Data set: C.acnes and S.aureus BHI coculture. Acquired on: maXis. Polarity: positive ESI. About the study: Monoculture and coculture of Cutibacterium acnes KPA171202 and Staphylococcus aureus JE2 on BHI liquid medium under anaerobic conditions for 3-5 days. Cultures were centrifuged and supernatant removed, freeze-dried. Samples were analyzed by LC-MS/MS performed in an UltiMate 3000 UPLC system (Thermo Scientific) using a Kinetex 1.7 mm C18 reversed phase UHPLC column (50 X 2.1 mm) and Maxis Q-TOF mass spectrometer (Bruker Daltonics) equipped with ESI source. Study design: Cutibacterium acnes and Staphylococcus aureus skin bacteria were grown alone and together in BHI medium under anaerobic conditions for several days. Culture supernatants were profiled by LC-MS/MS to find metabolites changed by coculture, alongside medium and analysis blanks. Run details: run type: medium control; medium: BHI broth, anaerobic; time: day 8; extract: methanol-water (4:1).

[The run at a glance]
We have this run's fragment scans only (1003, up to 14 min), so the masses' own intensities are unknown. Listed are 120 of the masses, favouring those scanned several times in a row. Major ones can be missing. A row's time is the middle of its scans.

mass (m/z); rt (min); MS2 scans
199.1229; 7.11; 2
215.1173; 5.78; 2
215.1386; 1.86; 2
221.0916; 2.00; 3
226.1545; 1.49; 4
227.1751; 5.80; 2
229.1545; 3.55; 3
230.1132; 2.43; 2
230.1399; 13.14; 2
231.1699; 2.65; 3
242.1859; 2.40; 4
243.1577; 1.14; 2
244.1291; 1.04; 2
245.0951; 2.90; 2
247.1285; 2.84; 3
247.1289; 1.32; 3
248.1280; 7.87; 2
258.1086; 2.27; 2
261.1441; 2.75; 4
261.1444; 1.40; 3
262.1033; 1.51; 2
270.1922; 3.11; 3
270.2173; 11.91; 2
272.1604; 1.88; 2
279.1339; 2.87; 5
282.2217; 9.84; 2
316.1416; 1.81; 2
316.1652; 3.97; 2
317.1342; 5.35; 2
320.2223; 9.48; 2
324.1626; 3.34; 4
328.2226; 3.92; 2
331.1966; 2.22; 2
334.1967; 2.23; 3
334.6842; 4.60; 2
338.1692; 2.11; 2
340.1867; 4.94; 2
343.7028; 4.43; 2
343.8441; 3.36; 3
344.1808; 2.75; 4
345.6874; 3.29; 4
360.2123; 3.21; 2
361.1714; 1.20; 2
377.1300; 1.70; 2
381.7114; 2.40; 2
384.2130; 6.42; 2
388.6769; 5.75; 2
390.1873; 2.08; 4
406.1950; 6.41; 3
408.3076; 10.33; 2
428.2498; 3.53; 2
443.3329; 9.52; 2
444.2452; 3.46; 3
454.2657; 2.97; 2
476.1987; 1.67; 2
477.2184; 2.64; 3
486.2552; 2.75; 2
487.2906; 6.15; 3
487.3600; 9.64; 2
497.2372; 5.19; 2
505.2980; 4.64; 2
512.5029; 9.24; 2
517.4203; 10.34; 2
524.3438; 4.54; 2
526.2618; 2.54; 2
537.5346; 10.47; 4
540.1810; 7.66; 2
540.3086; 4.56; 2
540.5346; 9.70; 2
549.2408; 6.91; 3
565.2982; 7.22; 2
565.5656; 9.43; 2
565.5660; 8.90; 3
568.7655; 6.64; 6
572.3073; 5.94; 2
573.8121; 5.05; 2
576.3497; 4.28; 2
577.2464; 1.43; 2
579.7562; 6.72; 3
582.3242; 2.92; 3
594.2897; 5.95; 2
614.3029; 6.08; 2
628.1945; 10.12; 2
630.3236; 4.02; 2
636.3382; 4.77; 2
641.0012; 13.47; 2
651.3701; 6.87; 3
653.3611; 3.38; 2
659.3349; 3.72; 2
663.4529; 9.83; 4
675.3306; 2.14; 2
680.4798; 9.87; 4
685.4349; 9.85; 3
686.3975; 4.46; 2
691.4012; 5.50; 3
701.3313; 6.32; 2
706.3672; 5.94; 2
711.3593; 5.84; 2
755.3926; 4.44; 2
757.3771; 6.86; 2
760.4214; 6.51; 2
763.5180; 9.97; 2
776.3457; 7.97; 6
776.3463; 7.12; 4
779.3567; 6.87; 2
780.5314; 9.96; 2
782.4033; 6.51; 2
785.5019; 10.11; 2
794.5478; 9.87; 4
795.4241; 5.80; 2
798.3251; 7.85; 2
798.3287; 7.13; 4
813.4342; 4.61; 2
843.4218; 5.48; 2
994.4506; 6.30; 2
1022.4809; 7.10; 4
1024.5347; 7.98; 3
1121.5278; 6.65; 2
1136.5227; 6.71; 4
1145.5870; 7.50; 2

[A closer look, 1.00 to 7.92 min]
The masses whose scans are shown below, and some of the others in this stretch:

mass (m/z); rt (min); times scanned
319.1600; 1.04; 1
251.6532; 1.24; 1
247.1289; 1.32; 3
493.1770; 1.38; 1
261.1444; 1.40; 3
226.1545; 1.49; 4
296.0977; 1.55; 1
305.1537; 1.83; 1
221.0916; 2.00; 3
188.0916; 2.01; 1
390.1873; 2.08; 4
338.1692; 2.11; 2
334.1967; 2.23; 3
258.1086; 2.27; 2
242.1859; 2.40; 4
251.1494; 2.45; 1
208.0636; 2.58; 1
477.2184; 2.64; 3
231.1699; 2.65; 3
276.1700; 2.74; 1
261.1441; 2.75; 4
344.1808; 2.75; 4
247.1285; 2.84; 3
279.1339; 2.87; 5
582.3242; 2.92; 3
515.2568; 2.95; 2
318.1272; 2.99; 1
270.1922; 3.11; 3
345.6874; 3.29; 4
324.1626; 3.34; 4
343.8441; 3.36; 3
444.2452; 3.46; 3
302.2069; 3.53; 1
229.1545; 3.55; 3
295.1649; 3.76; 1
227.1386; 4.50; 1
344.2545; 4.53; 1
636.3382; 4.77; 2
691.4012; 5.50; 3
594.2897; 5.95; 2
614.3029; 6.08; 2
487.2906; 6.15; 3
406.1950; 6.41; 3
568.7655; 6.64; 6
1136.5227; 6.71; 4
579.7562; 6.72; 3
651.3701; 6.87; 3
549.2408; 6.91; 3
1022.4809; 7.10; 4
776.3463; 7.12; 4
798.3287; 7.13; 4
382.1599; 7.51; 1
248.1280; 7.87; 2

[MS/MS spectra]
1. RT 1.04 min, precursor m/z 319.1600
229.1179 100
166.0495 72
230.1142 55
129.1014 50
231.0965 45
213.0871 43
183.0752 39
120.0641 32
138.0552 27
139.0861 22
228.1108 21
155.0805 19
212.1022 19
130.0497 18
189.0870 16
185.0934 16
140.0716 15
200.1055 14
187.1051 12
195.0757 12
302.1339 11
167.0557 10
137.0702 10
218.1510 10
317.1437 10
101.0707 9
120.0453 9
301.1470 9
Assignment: By mass alone: 139.0861 C7H11N2O+, 137.0702 C7H9N2O+, 130.0497 C5H8NO3+, 101.0707 C4H9N2O+.

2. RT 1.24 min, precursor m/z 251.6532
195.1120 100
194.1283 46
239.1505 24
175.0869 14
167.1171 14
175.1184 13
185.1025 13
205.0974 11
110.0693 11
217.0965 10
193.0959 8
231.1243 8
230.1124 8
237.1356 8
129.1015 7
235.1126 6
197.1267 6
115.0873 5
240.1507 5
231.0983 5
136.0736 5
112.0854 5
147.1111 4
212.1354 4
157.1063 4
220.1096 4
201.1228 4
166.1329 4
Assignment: No confident match or formula.

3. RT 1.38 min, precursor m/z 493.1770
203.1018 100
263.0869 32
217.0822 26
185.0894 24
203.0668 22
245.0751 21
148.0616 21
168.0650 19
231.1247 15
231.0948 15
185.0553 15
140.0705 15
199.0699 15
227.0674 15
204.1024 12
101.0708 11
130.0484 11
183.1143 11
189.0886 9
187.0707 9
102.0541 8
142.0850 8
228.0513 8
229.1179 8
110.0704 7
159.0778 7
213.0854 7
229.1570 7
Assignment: Ion C18H29N4O12+, likely [M+H]+ of C18H28N4O12; structure open.
Ranked candidates for C18H28N4O12 [M+H]+: CC(O)C(N)C(=O)NC(CCC(=O)O)C(=O)NC(CC(=O)O)C(=O)NC(CCC(=O)O)C(=O)O (in silico), p=0.12; something else, p=0.88
Peaks: 101.0708 C4H9N2O+; 102.0541 C4H8NO2+; 110.0704 C5H8N3+; 130.0484 C5H8NO3+; 140.0705 C7H10NO2+; 142.0850 C7H12NO2+; 148.0616 C8H8N2O+•; 168.0650 C8H10NO3+; 185.0553 C7H9N2O4+; 187.0707 C7H11N2O4+; 199.0699 C8H11N2O4+; 203.1018 C8H15N2O4+; 213.0854 C9H13N2O4+; 227.0674 C12H9N3O2+•; 229.1179 C10H17N2O4+; 229.1570 C16H21O+; 231.1247 C14H17NO2+•; 245.0751 C9H13N2O6+; 263.0869 C9H15N2O7+

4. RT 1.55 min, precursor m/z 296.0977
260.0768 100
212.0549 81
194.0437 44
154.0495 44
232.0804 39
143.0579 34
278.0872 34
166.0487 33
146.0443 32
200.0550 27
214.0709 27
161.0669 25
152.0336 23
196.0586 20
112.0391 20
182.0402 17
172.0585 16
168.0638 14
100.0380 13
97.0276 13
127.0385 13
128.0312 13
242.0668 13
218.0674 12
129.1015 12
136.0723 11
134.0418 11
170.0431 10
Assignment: Ion C10H18NO9+, likely [M+H]+ of C10H17NO9; structure open. Likely class: Carboxylic acids and derivatives.
Ranked candidates for C10H17NO9 [M+H]+: O=C(O)CC(NCC(=O)C(O)C(O)C(O)CO)C(=O)O, p=0.18; something else, p=0.82
Peaks: 97.0276 C5H5O2+; 100.0380 C4H6NO2+; 112.0391 C5H6NO2+; 127.0385 C6H7O3+; 146.0443 C5H8NO4+; 152.0336 C7H6NO3+; 154.0495 C7H8NO3+; 166.0487 C8H8NO3+; 168.0638 C8H10NO3+; 170.0431 C7H8NO4+; 194.0437 C9H8NO4+; 196.0586 C9H10NO4+; 200.0550 C8H10NO5+; 212.0549 C9H10NO5+; 214.0709 C9H12NO5+; 232.0804 C9H14NO6+

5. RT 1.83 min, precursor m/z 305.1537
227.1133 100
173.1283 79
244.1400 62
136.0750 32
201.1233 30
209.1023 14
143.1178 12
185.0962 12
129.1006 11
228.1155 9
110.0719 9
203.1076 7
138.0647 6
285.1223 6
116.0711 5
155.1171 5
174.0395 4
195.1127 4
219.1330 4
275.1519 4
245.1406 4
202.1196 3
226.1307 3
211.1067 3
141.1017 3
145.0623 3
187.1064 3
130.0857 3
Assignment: By mass alone: 143.1178 C7H15N2O+.

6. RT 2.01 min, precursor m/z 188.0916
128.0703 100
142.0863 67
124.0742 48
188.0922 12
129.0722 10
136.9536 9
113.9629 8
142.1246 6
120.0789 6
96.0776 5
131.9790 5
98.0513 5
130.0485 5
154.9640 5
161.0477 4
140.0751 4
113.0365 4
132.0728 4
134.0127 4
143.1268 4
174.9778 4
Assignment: Ion C8H14NO4+, likely [M+H]+ of C8H13NO4; structure open. This scan alone may not settle the call.
Peaks: 124.0742 C7H10NO+; 128.0703 C6H10NO2+; 130.0485 C5H8NO3+; 142.0863 C7H12NO2+; 188.0922 precursor

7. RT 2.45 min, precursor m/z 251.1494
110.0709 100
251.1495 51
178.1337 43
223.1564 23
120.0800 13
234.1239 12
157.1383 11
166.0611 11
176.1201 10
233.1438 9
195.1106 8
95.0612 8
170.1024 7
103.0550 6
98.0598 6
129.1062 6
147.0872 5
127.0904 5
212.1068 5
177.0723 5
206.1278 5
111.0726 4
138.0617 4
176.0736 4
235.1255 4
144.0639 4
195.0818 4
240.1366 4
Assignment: Best ion formula, uncertain: C12H19N4O2+.
Ranked candidates: Histidinyl-Leucine, CC(C)CC(NC(=O)C(N)Cc1c[nH]cn1)C(=O)O as [M+H-H2O]+, p=0.14; Cyclo(histidyl-leucyl), CC(C)CC1NC(=O)C(Cc2cnc[nH]2)NC1=O as [M+H]+, p=0.04; something else, p=0.82
Peaks: 98.0598 C5H8NO+; 110.0709 C5H8N3+; 120.0800 C8H10N+; 147.0872 C4H11N4O2+; 166.0611 C7H8N3O2+; 178.1337 C10H16N3+; 206.1278 C11H16N3O+; 251.1495 precursor

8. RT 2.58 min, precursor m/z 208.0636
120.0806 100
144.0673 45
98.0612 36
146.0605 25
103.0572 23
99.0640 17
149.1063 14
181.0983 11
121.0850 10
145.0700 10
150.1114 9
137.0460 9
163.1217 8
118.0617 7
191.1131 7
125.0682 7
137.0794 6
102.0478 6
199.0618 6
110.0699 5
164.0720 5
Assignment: Ion formula C7H14NO4S+; adduct and structure open. This scan alone may not settle the call. Some main peaks are unassigned, so the spectrum may be mixed.

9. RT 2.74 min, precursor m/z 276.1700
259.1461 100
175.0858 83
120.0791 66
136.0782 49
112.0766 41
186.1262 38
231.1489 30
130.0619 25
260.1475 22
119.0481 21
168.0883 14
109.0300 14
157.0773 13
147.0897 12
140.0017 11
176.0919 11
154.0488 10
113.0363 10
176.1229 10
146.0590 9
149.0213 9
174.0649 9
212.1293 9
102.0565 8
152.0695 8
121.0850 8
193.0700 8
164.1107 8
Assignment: Losses from the precursor: CH3NO to 231.1489.

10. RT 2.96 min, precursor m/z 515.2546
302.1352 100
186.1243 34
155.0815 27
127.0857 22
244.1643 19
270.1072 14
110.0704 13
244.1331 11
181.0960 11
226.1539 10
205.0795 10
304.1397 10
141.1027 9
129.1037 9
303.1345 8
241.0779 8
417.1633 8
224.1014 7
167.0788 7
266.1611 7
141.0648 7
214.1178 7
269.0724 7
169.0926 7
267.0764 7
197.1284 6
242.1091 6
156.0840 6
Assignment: By mass alone: 141.0648 C6H9N2O2+, 110.0704 C5H8N3+.

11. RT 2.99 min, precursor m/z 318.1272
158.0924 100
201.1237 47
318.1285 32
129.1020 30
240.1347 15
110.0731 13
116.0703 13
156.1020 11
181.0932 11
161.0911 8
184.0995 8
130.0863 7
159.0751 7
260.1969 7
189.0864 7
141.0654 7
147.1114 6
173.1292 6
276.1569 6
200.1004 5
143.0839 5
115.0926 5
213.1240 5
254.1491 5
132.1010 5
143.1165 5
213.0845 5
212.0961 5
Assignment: By mass alone: 161.0911 C6H13N2O3+, 159.0751 C6H11N2O3+, 147.1114 C6H15N2O2+, 141.0654 C6H9N2O2+, 130.0863 C6H12NO2+, 129.1020 C6H13N2O+, 116.0703 C5H10NO2+.

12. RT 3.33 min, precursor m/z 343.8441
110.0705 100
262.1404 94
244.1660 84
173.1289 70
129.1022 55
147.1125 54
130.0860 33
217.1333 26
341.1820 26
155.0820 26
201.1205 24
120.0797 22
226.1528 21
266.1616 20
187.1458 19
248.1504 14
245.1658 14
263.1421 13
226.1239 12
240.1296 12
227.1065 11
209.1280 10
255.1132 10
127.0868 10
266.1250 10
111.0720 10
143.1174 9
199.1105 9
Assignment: By mass alone: 143.1174 C7H15N2O+, 130.0860 C6H12NO2+, 129.1022 C6H13N2O+, 120.0797 C8H10N+, 110.0705 C5H8N3+. Commonly read as 120.0797 (phenylalanine immonium), 110.0705 (histidine immonium), though other structures fit.

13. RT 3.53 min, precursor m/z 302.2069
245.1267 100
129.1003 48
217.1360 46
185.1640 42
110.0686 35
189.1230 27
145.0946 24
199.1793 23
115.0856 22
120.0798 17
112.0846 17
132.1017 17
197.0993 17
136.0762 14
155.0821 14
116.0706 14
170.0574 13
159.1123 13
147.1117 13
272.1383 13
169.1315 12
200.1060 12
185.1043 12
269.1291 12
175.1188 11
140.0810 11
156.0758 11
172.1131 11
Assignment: By mass alone: 159.1123 C7H15N2O2+, 156.0758 C6H10N3O2+, 147.1117 C6H15N2O2+, 140.0810 C6H10N3O+, 132.1017 C6H14NO2+, 120.0798 C8H10N+, 116.0706 C5H10NO2+, 115.0856 C5H11N2O+. Commonly read as 120.0798 (phenylalanine immonium), though other structures fit.

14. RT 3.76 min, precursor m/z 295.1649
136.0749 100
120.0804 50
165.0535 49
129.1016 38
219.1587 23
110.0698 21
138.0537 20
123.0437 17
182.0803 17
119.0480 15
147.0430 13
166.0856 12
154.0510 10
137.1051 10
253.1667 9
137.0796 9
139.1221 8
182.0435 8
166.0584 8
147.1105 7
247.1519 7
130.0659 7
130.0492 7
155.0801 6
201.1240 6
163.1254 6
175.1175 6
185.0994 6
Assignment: Ion C15H23N2O4+, likely [M+H]+ of C15H22N2O4; structure open. Likely class: Carboxylic acids and derivatives.
Ranked candidates for C15H22N2O4 [M+H]+: 2-(6-aminohexanoylamino)-3-(4-hydroxyphenyl)propanoic acid, NCCCCCC(=O)NC(Cc1ccc(O)cc1)C(=O)O, p=0.42; H-Leu-Tyr-OH, CC(C)CC(N)C(=O)NC(Cc1ccc(O)cc1)C(=O)O, p=0.06; 2-(5-aminohexanoylamino)-3-(4-hydroxyphenyl)propanoic acid, CC(N)CCCC(=O)NC(Cc1ccc(O)cc1)C(=O)O, p=0.04; something else, p=0.48
Peaks: 119.0480 C8H7O+; 120.0804 C8H10N+; 123.0437 C7H7O2+; 129.1016 C6H13N2O+; 130.0492 C5H8NO3+; 136.0749 C8H10NO+; 138.0537 C7H8NO2+; 139.1221 C8H15N2+; 147.0430 C9H7O2+; 154.0510 C10H6N2+•; 155.0801 C7H11N2O2+; 165.0535 C9H9O3+; 166.0856 C9H12NO2+; 182.0435 C8H8NO4+; 182.0803 C9H12NO3+

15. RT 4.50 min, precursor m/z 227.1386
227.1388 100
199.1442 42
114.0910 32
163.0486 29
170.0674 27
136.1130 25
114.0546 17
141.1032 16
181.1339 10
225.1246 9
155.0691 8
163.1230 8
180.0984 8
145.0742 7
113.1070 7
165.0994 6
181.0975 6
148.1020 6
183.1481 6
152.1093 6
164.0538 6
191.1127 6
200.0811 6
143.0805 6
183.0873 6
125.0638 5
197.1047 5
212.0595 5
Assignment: Ion C11H19N2O3+, likely [M+H]+ of C11H18N2O3; structure open.

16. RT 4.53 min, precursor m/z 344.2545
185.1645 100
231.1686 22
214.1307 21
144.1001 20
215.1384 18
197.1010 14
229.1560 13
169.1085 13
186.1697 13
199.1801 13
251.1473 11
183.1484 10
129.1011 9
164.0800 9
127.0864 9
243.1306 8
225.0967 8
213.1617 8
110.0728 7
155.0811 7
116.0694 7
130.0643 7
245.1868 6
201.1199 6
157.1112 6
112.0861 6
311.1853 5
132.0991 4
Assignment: Best ion formula, uncertain: C17H34N3O4+. This scan alone may not settle the call.
Ranked candidates for C17H33N3O4 [M+H]+: Leu-Val-Ile, CCC(C)C(NC(=O)C(NC(=O)C(N)CC(C)C)C(C)C)C(=O)O, p=0.04; Val-Ile-Leu, CCC(C)C(NC(=O)C(N)C(C)C)C(=O)NC(CC(C)C)C(=O)O, p=0.04; Ile-Val-Leu, CCC(C)C(N)C(=O)NC(C(=O)NC(CC(C)C)C(=O)O)C(C)C, p=0.03; Val-Leu-Ile, CCC(C)C(NC(=O)C(CC(C)C)NC(=O)C(N)C(C)C)C(=O)O, p=0.03; something else, p=0.86
Peaks: 112.0861 C5H10N3+; 116.0694 C5H10NO2+; 127.0864 C6H11N2O+; 129.1011 C6H13N2O+; 130.0643 C9H8N+; 155.0811 C7H11N2O2+; 183.1484 C10H19N2O+; 185.1645 C10H21N2O+; 199.1801 C11H23N2O+; 215.1384 C10H19N2O3+; 229.1560 C14H19N3+•; 231.1686 C11H23N2O3+

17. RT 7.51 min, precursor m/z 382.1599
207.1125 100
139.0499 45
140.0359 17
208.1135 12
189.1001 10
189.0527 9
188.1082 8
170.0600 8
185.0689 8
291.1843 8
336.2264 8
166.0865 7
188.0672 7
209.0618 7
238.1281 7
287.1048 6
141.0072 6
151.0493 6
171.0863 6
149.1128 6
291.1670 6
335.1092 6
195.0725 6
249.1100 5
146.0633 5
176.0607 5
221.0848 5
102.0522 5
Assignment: By mass alone: 171.0863 C6H11N4O2+, 139.0499 C6H7N2O2+.

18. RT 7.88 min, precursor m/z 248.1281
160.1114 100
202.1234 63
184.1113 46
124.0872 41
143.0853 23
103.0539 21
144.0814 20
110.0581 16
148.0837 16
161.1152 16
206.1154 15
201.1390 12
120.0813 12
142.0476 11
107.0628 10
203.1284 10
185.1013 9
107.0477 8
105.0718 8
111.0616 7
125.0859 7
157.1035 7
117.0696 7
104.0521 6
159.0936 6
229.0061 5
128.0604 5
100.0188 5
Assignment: Losses from the precursor: CH2O2 + H2O to 184.1113. By mass alone: 160.1114 C11H14N+, 143.0853 C11H11+, 117.0696 C9H9+, 103.0539 C8H7+.

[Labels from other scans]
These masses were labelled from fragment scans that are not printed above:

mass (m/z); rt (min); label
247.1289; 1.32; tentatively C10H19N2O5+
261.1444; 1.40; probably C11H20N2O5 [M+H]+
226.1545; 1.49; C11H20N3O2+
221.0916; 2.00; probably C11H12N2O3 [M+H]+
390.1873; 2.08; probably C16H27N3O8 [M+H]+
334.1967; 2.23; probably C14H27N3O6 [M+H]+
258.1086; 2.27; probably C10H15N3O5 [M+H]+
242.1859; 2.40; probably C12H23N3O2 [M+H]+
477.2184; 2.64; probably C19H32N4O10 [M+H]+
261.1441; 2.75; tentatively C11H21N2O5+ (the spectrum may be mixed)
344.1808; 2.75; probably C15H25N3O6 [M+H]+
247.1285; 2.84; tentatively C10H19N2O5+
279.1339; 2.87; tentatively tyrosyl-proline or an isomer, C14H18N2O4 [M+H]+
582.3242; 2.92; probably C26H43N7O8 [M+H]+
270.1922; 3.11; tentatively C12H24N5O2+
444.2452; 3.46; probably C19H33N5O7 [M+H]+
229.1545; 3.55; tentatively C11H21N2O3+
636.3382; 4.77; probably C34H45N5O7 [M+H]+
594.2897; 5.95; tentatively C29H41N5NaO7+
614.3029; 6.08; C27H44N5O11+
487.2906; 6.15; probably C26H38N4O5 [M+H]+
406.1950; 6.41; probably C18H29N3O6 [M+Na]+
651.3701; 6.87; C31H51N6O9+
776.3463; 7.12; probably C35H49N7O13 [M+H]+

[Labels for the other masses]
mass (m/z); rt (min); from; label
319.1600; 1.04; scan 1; no label
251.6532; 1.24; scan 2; no label
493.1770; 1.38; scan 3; probably C18H28N4O12 [M+H]+
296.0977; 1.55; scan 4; probably C10H17NO9 [M+H]+
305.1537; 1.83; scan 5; no label
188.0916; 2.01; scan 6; probably C8H13NO4 [M+H]+
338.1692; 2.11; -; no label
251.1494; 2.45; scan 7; tentatively C12H19N4O2+
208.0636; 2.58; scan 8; probably C7H14NO4S+ (the spectrum may be mixed)
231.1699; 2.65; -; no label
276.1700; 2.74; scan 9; no label
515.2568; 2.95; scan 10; no label
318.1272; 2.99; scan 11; no label
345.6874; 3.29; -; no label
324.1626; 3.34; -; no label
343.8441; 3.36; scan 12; no label
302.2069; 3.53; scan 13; no label
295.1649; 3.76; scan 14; probably C15H22N2O4 [M+H]+
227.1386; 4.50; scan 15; probably C11H18N2O3 [M+H]+
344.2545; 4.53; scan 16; tentatively C17H34N3O4+
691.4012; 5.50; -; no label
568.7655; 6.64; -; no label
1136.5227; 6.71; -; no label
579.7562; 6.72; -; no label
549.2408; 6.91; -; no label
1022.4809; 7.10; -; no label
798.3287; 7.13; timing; probably [M+Na]+ of the molecule that gives 776.3463 (C35H49N7O13)
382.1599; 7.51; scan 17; no label
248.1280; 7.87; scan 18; no label

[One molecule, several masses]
- At 7.12 min, 2 masses probably come from one molecule, C35H49N7O13: 776.3463 [M+H]+ and 798.3287 [M+Na]+.